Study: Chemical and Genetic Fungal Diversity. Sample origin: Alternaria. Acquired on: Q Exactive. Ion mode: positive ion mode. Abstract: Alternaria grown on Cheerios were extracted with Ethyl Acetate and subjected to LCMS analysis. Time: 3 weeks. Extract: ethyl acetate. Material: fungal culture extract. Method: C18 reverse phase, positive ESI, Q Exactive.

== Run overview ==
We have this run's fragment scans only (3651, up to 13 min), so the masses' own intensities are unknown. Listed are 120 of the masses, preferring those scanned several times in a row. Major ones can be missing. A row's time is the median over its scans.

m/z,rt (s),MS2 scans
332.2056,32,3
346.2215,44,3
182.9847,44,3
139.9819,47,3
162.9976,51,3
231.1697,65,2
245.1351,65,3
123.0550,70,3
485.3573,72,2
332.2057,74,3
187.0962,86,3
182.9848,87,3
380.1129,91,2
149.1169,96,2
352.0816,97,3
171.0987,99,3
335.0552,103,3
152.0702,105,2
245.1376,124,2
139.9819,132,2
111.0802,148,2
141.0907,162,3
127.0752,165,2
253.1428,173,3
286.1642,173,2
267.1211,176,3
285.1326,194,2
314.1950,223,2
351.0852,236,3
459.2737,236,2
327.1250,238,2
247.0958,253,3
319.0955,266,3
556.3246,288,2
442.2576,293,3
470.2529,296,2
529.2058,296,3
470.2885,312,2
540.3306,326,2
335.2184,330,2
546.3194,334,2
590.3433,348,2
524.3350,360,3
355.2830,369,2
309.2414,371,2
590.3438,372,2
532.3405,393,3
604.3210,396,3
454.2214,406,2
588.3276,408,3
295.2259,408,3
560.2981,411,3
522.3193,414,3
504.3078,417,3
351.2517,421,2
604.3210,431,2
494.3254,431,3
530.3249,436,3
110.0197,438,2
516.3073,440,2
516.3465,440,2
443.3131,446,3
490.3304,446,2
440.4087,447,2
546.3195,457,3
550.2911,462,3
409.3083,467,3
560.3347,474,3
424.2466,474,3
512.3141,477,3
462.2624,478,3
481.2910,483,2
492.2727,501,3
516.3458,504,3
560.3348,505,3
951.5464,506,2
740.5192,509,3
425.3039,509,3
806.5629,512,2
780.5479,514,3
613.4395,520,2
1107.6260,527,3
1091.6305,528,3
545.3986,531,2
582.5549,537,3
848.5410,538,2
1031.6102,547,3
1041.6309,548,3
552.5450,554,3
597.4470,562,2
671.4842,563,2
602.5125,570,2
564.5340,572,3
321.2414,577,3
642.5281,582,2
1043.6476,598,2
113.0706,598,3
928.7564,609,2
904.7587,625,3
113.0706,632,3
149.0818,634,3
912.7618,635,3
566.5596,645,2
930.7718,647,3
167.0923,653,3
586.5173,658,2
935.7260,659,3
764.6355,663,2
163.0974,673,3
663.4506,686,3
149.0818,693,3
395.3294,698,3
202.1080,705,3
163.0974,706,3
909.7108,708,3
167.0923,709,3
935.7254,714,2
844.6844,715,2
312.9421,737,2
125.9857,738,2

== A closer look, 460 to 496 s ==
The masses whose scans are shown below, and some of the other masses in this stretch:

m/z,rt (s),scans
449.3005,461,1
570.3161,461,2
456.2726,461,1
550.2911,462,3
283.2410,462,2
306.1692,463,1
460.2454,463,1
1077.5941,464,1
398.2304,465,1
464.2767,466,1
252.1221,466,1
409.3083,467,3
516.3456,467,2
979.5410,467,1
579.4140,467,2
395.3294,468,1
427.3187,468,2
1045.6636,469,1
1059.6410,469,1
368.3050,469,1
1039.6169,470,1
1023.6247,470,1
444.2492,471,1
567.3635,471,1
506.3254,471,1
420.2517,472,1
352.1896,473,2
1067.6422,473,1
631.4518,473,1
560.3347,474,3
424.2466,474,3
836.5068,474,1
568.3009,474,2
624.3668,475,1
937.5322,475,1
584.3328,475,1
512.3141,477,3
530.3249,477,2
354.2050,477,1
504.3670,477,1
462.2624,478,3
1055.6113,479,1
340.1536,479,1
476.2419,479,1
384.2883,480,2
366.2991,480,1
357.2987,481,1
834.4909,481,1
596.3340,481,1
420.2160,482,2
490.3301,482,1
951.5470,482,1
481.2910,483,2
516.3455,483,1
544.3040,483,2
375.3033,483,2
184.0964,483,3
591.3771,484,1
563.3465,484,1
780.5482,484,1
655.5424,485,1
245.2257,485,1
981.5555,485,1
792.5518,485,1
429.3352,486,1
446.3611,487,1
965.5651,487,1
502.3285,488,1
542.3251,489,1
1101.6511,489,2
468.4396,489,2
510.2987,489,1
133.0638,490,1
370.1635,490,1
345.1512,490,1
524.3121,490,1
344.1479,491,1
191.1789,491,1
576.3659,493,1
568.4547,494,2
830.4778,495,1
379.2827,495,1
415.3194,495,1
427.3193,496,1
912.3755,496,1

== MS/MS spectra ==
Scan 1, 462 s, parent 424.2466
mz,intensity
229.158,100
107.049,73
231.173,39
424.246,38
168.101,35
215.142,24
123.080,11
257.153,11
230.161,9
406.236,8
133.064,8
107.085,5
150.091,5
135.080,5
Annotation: The ion is C26H34NO4+.
Peaks: m/z 107.049 C7H7O+; m/z 107.085 C8H11+; m/z 123.080 C8H11O+; m/z 133.064 C9H9O+; m/z 135.080 C9H11O+; m/z 150.091 C9H12NO+; m/z 168.101 C9H14NO2+; m/z 215.142 C15H19O+; m/z 229.158 C16H21O+; m/z 231.173 C16H23O+; m/z 257.153 C17H21O2+; m/z 406.236 C26H32NO3+ loss of H2O; m/z 424.246 C26H34NO4+ (precursor)

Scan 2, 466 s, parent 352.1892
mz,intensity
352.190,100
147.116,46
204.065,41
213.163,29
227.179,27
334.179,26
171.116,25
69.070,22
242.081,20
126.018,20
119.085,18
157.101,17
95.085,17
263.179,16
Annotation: Tentative composition C22H26NO3+.
Peaks: m/z 69.070 C5H9+; m/z 95.085 C7H11+; m/z 119.085 C9H11+; m/z 126.018 C5H4NO3+; m/z 157.101 C12H13+; m/z 171.116 C13H15+; m/z 204.065 C11H10NO3+; m/z 213.163 C16H21+; m/z 227.179 C17H23+; m/z 242.081 C14H12NO3+; m/z 263.179 C20H23+ loss of C2H3NO3; m/z 334.179 C22H24NO2+ loss of H2O; m/z 352.190 C22H26NO3+ (precursor)

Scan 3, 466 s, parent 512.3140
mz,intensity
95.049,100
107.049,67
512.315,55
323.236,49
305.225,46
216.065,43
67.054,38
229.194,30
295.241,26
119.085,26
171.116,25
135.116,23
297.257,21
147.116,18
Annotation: Likely formula C34H41NO3 ([M+H]+, ion C34H42NO3+).
Peaks: m/z 67.054 C5H7+; m/z 95.049 C6H7O+; m/z 107.049 C7H7O+; m/z 119.085 C9H11+; m/z 135.116 C10H15+; m/z 171.116 C13H15+; m/z 216.065 C12H10NO3+; m/z 229.194 C17H25+; m/z 295.241 C22H31+; m/z 297.257 C22H33+; m/z 305.225 C23H29+; m/z 323.236 C23H31O+; m/z 512.315 C34H42NO3+ (precursor)

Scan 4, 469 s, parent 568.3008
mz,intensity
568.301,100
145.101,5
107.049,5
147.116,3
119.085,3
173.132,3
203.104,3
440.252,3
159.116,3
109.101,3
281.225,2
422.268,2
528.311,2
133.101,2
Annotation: Likely formula C34H43NO5 ([M+Na]+, ion C34H43NNaO5+). This ion alone may not settle the call.
Peaks: m/z 107.049 C7H7O+; m/z 109.101 C8H13+; m/z 119.085 C9H11+; m/z 145.101 C11H13+; m/z 159.116 C12H15+; m/z 173.132 C13H17+; m/z 203.104 C11H16NaO2+; m/z 281.225 C21H29+; m/z 422.268 C27H36NO3+; m/z 440.252 C25H37NaO5+•; m/z 528.311 C34H42NO4+ loss of HNaO; m/z 568.301 C34H43NNaO5+ (precursor)

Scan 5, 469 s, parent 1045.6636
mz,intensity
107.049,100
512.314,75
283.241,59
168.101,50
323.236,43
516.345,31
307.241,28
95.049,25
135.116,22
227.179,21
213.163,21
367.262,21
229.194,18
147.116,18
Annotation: Low-mass fragments fit 135.116 C10H15+, 107.049 C7H7O+, 95.049 C6H7O+.

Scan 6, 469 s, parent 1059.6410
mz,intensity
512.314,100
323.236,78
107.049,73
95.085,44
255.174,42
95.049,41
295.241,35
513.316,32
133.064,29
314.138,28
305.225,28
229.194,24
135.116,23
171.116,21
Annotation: Tentative composition C68H87N2O8+. This ion alone may not settle the call.
Peaks: m/z 95.049 C6H7O+; m/z 95.085 C7H11+; m/z 107.049 C7H7O+; m/z 133.064 C9H9O+; m/z 135.116 C10H15+; m/z 171.116 C13H15+; m/z 229.194 C17H25+; m/z 255.174 C18H23O+; m/z 295.241 C22H31+; m/z 305.225 C23H29+; m/z 314.138 C18H20NO4+; m/z 323.236 C23H31O+; m/z 512.314 C34H42NO3+

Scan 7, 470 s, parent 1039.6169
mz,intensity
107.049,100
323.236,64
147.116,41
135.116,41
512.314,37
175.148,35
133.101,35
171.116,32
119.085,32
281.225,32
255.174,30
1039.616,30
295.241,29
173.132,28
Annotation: Low-mass fragments fit 173.132 C13H17+, 171.116 C13H15+, 135.116 C10H15+, 119.085 C9H11+, 107.049 C7H7O+.

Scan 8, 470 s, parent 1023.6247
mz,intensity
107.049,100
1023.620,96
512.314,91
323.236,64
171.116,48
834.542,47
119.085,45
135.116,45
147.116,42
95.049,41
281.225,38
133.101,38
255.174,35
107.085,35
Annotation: The ion at 512.314 would be the monomer if this is a proton-bound dimer. Low-mass fragments fit 171.116 C13H15+, 135.116 C10H15+, 119.085 C9H11+, 107.085 C8H11+, 107.049 C7H7O+, 95.049 C6H7O+.

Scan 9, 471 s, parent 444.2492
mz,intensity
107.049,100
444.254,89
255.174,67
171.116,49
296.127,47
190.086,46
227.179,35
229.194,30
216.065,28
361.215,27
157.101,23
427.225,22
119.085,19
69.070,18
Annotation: Formula candidates: C22H39NO6P+, score 0.65; C24H34N3O5+, score 0.27. Under C22H39NO6P+: assigned ions: 229.194 C17H25+, 227.179 C17H23+, 216.065 C12H10NO3+, 190.086 C11H12NO2+, 171.116 C13H15+, 157.101 C12H13+, 119.085 C9H11+, 107.049 C7H7O+, 69.070 C5H9+.

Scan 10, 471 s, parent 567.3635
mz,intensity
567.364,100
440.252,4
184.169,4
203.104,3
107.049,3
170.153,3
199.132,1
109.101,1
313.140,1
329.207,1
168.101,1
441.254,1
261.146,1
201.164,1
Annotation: Low-mass fragments fit 170.153 C10H20NO+, 109.101 C8H13+, 107.049 C7H7O+.

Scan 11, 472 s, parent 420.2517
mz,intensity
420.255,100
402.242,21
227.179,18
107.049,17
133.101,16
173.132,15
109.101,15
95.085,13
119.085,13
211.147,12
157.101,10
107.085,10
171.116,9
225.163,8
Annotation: Tentative composition C27H34NO3+.
Peaks: m/z 95.085 C7H11+; m/z 107.049 C7H7O+; m/z 107.085 C8H11+; m/z 109.101 C8H13+; m/z 119.085 C9H11+; m/z 157.101 C12H13+; m/z 171.116 C13H15+; m/z 173.132 C13H17+; m/z 211.147 C16H19+; m/z 225.163 C17H21+; m/z 227.179 C17H23+; m/z 402.242 C27H32NO2+ loss of H2O; m/z 420.255 C27H34NO3+ (precursor)

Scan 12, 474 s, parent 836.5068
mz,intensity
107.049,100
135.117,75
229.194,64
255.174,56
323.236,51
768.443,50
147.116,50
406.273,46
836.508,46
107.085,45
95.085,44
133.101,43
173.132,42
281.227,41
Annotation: Precursor loses C5H8 to 768.443. Low-mass fragments fit 173.132 C13H17+, 135.117 C10H15+, 107.085 C8H11+, 107.049 C7H7O+, 95.085 C7H11+.

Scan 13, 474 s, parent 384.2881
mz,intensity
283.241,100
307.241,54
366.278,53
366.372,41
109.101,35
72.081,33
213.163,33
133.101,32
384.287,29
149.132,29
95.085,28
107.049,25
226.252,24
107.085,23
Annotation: Tentative composition C25H38NO2+.
Peaks: m/z 72.081 C4H10N+; m/z 95.085 C7H11+; m/z 107.049 C7H7O+; m/z 107.085 C8H11+; m/z 109.101 C8H13+; m/z 149.132 C11H17+; m/z 213.163 C16H21+; m/z 226.252 C15H32N+; m/z 283.241 C21H31+; m/z 307.241 C23H31+ loss of C2H7NO2; m/z 366.278 C25H36NO+ loss of H2O; m/z 384.287 C25H38NO2+ (precursor)

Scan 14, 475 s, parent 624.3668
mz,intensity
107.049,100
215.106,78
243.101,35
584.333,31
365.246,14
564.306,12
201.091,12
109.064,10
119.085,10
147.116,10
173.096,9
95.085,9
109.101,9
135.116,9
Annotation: Formula candidates: C40H50NO5+, score 0.60. Under C40H50NO5+: fragment formulas: 365.246 C25H33O2+, 243.101 C15H15O3+, 215.106 C14H15O2+, 201.091 C13H13O2+, 173.096 C12H13O+, 135.116 C10H15+, 119.085 C9H11+, 109.101 C8H13+, 109.064 C7H9O+, 107.049 C7H7O+, 95.085 C7H11+.

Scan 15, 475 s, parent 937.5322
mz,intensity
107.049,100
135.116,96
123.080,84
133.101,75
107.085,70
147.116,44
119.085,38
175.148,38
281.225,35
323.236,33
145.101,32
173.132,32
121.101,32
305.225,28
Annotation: Low-mass fragments fit 173.132 C13H17+, 145.101 C11H13+, 135.116 C10H15+, 123.080 C8H11O+, 119.085 C9H11+, 107.085 C8H11+, 107.049 C7H7O+.

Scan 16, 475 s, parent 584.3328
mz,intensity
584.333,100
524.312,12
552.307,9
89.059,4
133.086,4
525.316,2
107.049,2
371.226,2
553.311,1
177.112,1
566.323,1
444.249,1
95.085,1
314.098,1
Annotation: Precursor loses CH4O to 552.307, C2H4O2 to 524.312. Low-mass fragments fit 107.049 C7H7O+, 95.085 C7H11+, 89.059 C4H9O2+. Possible markers: 89.059 (polyethylene glycol unit). Formula candidates: C32H46N3O7+, score 0.09.

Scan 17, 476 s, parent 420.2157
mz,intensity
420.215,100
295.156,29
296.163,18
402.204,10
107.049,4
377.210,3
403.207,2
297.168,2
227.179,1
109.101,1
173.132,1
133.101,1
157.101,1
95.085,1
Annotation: Tentative composition C26H30NO4+.
Peaks: m/z 107.049 C7H7O+; m/z 295.156 C19H21NO2+•; m/z 296.163 C19H22NO2+; m/z 377.210 C25H29O3+ loss of HNCO; m/z 420.215 C26H30NO4+ (precursor)

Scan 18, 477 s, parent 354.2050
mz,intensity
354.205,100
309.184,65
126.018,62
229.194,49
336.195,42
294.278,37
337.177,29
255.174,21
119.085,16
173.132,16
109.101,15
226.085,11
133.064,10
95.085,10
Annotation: The ion is C22H28NO3+.
Peaks: m/z 95.085 C7H11+; m/z 109.101 C8H13+; m/z 119.085 C9H11+; m/z 126.018 C5H4NO3+; m/z 133.064 C9H9O+; m/z 173.132 C13H17+; m/z 226.085 C14H12NO2+; m/z 229.194 C17H25+; m/z 255.174 C18H23O+ loss of C4H5NO2; m/z 309.184 C21H25O2+ loss of CH3NO; m/z 336.195 C22H26NO2+ loss of H2O; m/z 354.205 C22H28NO3+ (precursor)

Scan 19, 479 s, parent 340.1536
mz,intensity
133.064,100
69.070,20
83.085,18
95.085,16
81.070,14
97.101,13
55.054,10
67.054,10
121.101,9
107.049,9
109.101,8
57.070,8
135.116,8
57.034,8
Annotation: Tentative composition C20H22NO4+. The call may need more than this one scan.
Peaks: m/z 55.054 C4H7+; m/z 57.034 C3H5O+; m/z 57.070 C4H9+; m/z 67.054 C5H7+; m/z 69.070 C5H9+; m/z 81.070 C6H9+; m/z 83.085 C6H11+; m/z 95.085 C7H11+; m/z 97.101 C7H13+; m/z 107.049 C7H7O+; m/z 109.101 C8H13+; m/z 133.064 C9H9O+; m/z 135.116 C10H15+

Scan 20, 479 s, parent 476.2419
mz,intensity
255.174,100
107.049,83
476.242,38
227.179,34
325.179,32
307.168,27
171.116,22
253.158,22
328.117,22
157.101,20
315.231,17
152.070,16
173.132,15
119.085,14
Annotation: The ion is C29H34NO5+.
Peaks: m/z 107.049 C7H7O+; m/z 119.085 C9H11+; m/z 152.070 C8H10NO2+; m/z 157.101 C12H13+; m/z 171.116 C13H15+; m/z 173.132 C13H17+; m/z 227.179 C17H23+; m/z 253.158 C18H21O+; m/z 255.174 C18H23O+; m/z 307.168 C21H23O2+; m/z 325.179 C21H25O3+; m/z 328.117 C18H18NO5+; m/z 476.242 C29H34NO5+ (precursor)

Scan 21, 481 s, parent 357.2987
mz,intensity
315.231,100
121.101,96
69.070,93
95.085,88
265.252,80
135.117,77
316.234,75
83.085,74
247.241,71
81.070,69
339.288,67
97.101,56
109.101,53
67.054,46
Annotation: The ion is C21H41O4+. Class: Glycerolipids.
Peaks: m/z 67.054 C5H7+; m/z 69.070 C5H9+; m/z 81.070 C6H9+; m/z 83.085 C6H11+; m/z 95.085 C7H11+; m/z 97.101 C7H13+; m/z 109.101 C8H13+; m/z 135.117 C10H15+; m/z 247.241 C18H31+; m/z 265.252 C18H33O+ loss of C3H8O3; m/z 339.288 C21H39O3+ loss of H2O

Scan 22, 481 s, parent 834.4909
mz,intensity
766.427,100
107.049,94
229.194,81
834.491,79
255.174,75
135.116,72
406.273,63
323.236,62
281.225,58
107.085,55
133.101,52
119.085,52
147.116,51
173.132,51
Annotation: Precursor loses C5H8 to 766.427. Low-mass fragments fit 173.132 C13H17+, 135.116 C10H15+, 119.085 C9H11+, 107.085 C8H11+, 107.049 C7H7O+.

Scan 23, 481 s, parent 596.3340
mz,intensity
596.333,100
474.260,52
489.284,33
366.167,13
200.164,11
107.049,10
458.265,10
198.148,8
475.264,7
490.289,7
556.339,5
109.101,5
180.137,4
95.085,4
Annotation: Low-mass fragments fit 109.101 C8H13+, 107.049 C7H7O+, 95.085 C7H11+. Formula candidates: C30H50N3O7S+, score 0.11.

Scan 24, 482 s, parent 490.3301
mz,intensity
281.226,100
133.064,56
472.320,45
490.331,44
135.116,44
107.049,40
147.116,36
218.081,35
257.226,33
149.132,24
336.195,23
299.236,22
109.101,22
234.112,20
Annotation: Precursor ion composition C32H44NO3+; no structure assigned.
Peaks: m/z 107.049 C7H7O+; m/z 109.101 C8H13+; m/z 133.064 C9H9O+; m/z 135.116 C10H15+; m/z 149.132 C11H17+; m/z 218.081 C12H12NO3+; m/z 234.112 C13H16NO3+; m/z 257.226 C19H29+; m/z 281.226 C21H29+; m/z 299.236 C21H31O+; m/z 336.195 C22H26NO2+; m/z 472.320 C32H42NO2+ loss of H2O; m/z 490.331 C32H44NO3+ (precursor)

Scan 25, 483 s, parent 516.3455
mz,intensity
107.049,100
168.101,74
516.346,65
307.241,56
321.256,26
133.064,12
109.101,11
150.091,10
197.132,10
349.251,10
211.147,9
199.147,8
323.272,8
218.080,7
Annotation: Level 4: C34H46NO3+.
Peaks: m/z 107.049 C7H7O+; m/z 109.101 C8H13+; m/z 133.064 C9H9O+; m/z 150.091 C9H12NO+; m/z 168.101 C9H14NO2+; m/z 197.132 C15H17+; m/z 199.147 C15H19+; m/z 211.147 C16H19+; m/z 218.080 C12H12NO3+; m/z 307.241 C23H31+; m/z 321.256 C24H33+; m/z 323.272 C24H35+; m/z 349.251 C25H33O+; m/z 516.346 C34H46NO3+ (precursor)

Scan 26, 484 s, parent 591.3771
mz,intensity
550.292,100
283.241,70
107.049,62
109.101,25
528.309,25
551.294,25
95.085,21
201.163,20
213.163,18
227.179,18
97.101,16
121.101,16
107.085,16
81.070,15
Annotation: Low-mass fragments fit 109.101 C8H13+, 107.085 C8H11+, 107.049 C7H7O+, 97.101 C7H13+, 95.085 C7H11+, 81.070 C6H9+.

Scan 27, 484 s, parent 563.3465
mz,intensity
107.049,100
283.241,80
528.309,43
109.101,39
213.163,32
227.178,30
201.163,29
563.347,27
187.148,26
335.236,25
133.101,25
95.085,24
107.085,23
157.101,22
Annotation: Likely formula C34H43NO5 ([M+NH4]+, ion C34H47N2O5+).
Peaks: m/z 95.085 C7H11+; m/z 107.049 C7H7O+; m/z 107.085 C8H11+; m/z 109.101 C8H13+; m/z 157.101 C12H13+; m/z 187.148 C14H19+; m/z 201.163 C15H21+; m/z 213.163 C16H21+; m/z 227.178 C17H23+; m/z 283.241 C21H31+; m/z 335.236 C24H31O+; m/z 528.309 C34H42NO4+ loss of H2O + NH3; m/z 563.347 C34H47N2O5+ (precursor)

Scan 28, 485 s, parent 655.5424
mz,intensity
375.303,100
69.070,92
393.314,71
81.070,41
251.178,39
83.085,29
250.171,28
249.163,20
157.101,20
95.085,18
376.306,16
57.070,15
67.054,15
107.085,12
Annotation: Formula candidates: C46H71O2+, score 0.80. Under C46H71O2+: fragment formulas: 393.314 C28H41O+, 375.303 C28H39+, 251.178 C19H23+, 249.163 C19H21+, 157.101 C12H13+, 107.085 C8H11+, 95.085 C7H11+, 83.085 C6H11+, 81.070 C6H9+, 69.070 C5H9+, 67.054 C5H7+, 57.070 C4H9+.

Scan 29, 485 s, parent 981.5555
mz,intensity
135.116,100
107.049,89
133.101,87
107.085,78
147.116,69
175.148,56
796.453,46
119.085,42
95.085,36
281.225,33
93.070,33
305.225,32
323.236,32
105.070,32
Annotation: Low-mass fragments fit 135.116 C10H15+, 119.085 C9H11+, 107.085 C8H11+, 107.049 C7H7O+, 105.070 C8H9+, 95.085 C7H11+, 93.070 C7H9+.

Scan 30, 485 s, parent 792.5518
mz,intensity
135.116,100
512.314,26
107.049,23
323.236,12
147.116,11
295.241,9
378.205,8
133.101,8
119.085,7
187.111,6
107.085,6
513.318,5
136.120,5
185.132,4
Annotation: Tentative composition C43H80NNaO8P+.
Peaks: m/z 107.049 C7H7O+; m/z 107.085 C8H11+; m/z 119.085 C9H11+; m/z 135.116 C10H15+; m/z 185.132 C14H17+; m/z 187.111 C13H15O+; m/z 295.241 C22H31+; m/z 323.236 C23H31O+; m/z 378.205 C24H28NO3+

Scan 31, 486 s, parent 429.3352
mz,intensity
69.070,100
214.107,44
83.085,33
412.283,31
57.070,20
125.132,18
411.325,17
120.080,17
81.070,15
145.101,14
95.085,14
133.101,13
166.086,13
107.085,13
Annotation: Precursor loses H2O to 411.325. Low-mass fragments fit 145.101 C11H13+, 125.132 C9H17+, 120.080 C8H10N+, 107.085 C8H11+, 95.085 C7H11+, 83.085 C6H11+, 81.070 C6H9+, 69.070 C5H9+, 57.070 C4H9+. Possible markers: 120.080 (phenylalanine immonium).

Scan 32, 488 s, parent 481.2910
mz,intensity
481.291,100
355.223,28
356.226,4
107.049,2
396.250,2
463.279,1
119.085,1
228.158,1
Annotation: Likely formula C28H42O5 ([M+Na]+, ion C28H42NaO5+).
Peaks: m/z 107.049 C7H7O+; m/z 355.223 C21H32NaO3+; m/z 481.291 C28H42NaO5+ (precursor)

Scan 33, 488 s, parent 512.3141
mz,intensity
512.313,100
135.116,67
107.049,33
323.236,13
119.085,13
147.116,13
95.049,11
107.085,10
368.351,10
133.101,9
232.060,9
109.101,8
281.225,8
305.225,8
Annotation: Formula candidates: C34H42NO3+, score 0.83; C26H46N3O5S+, score 0.17. Under C34H42NO3+: fragments: 323.236 C23H31O+, 305.225 C23H29+, 281.225 C21H29+, 135.116 C10H15+, 119.085 C9H11+, 109.101 C8H13+, 107.085 C8H11+, 107.049 C7H7O+, 95.049 C6H7O+.

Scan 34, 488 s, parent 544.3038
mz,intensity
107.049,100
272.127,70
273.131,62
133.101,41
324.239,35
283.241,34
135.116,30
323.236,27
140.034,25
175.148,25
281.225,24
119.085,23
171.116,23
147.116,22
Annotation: Tentative composition C34H42NO5+.
Peaks: m/z 107.049 C7H7O+; m/z 119.085 C9H11+; m/z 135.116 C10H15+; m/z 140.034 C6H6NO3+; m/z 171.116 C13H15+; m/z 175.148 C13H19+; m/z 272.127 C16H18NO3+; m/z 281.225 C21H29+; m/z 283.241 C21H31+; m/z 323.236 C23H31O+
Candidates for C34H41NO5 [M+H]+, with the chance of each: Phomapyrrolidone C, CC1=CC2(C)C(=C(C)C3C4CC(C)CC(C)C4C4Oc5ccc(cc5)CC5(O)N=C(O)C6(OC56)C(=O)C2C43)C1C: 38%; CC1=CC2(C)C(=C(C)C3C4CC(C)CC(C)C4C4Oc5ccc(cc5)CC(=O)C5OC5(C(N)=O)C(=O)C2C43)C1C: 3%; none of these: 59%

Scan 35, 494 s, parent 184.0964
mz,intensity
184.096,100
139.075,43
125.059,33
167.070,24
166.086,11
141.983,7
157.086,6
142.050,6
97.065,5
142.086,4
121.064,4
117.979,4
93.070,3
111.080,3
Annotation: The ion is C9H14NO3+.
Peaks: m/z 93.070 C7H9+ loss of C2H5NO3; m/z 97.065 C6H9O+ loss of C3H5NO2; m/z 111.080 C7H11O+ loss of C2H3NO2; m/z 121.064 C8H9O+ loss of CH5NO2; m/z 125.059 C7H9O2+ loss of C2H5NO; m/z 139.075 C8H11O2+ loss of CH3NO; m/z 142.050 C6H8NO3+ loss of C3H6; m/z 142.086 C7H12NO2+ loss of C2H2O; m/z 157.086 C8H13O3+ loss of HCN; m/z 166.086 C9H12NO2+ loss of H2O; m/z 167.070 C9H11O3+ loss of NH3; m/z 184.096 C9H14NO3+ (precursor)

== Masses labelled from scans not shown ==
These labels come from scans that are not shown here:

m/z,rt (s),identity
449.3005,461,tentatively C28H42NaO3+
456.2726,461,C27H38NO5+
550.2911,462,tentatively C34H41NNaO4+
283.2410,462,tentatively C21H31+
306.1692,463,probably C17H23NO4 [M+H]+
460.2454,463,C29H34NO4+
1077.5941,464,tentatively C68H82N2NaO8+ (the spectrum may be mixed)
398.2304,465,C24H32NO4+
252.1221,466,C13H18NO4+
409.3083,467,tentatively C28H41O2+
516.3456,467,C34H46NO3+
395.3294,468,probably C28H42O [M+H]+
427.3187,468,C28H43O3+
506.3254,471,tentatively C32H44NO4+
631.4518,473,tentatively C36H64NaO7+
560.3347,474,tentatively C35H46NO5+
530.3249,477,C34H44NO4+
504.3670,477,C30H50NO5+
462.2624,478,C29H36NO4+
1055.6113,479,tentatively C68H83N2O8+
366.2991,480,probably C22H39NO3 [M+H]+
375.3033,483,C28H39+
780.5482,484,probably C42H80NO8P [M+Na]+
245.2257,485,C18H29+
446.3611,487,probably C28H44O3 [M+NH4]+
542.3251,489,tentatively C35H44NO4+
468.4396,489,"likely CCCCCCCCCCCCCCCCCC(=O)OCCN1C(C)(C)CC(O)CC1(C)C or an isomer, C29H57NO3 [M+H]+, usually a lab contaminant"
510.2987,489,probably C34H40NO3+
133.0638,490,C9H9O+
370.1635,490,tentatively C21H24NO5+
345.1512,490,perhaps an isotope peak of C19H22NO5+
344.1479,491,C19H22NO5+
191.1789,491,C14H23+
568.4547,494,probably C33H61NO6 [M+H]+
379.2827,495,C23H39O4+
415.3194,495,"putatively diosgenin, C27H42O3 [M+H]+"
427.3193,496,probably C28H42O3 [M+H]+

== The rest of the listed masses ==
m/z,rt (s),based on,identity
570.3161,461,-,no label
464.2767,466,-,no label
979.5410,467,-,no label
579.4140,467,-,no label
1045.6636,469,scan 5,no label
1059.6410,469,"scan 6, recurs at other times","tentatively C68H87N2O8+ (perhaps background, or a peak's tail)"
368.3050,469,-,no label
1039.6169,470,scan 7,no label
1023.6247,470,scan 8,no label
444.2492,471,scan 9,no label
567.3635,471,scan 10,no label
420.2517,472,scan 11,tentatively C27H34NO3+
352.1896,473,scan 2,tentatively C22H26NO3+
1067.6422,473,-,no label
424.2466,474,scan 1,C26H34NO4+
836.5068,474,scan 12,no label
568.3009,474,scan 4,probably C34H43NO5 [M+Na]+
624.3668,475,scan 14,no label
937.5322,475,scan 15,no label
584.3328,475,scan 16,no label
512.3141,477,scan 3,probably C34H41NO3 [M+H]+
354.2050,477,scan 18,C22H28NO3+
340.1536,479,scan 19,tentatively C20H22NO4+
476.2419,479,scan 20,C29H34NO5+
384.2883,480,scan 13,tentatively C25H38NO2+
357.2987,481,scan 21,C21H41O4+
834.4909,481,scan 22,no label
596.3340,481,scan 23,no label
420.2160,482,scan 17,tentatively C26H30NO4+
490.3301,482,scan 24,C32H44NO3+
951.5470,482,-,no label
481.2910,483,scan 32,probably C28H42O5 [M+Na]+
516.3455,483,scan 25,C34H46NO3+
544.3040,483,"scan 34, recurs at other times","tentatively C34H42NO5+ (perhaps background, or a peak's tail)"
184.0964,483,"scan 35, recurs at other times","C9H14NO3+ (perhaps background, or a peak's tail)"
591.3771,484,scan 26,no label
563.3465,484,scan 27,probably C34H43NO5 [M+NH4]+
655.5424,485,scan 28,no label
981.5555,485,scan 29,no label
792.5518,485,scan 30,tentatively C43H80NNaO8P+
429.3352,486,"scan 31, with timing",probably [M+H]+ of the molecule that gives 446.3611 (C28H44O3)
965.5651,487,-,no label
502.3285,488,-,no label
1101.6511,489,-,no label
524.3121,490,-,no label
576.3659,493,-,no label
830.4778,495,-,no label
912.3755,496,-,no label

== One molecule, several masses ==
- At 487 s, 2 masses probably come from one molecule, C28H44O3: 446.3611 [M+NH4]+ and 429.3352 [M+H]+.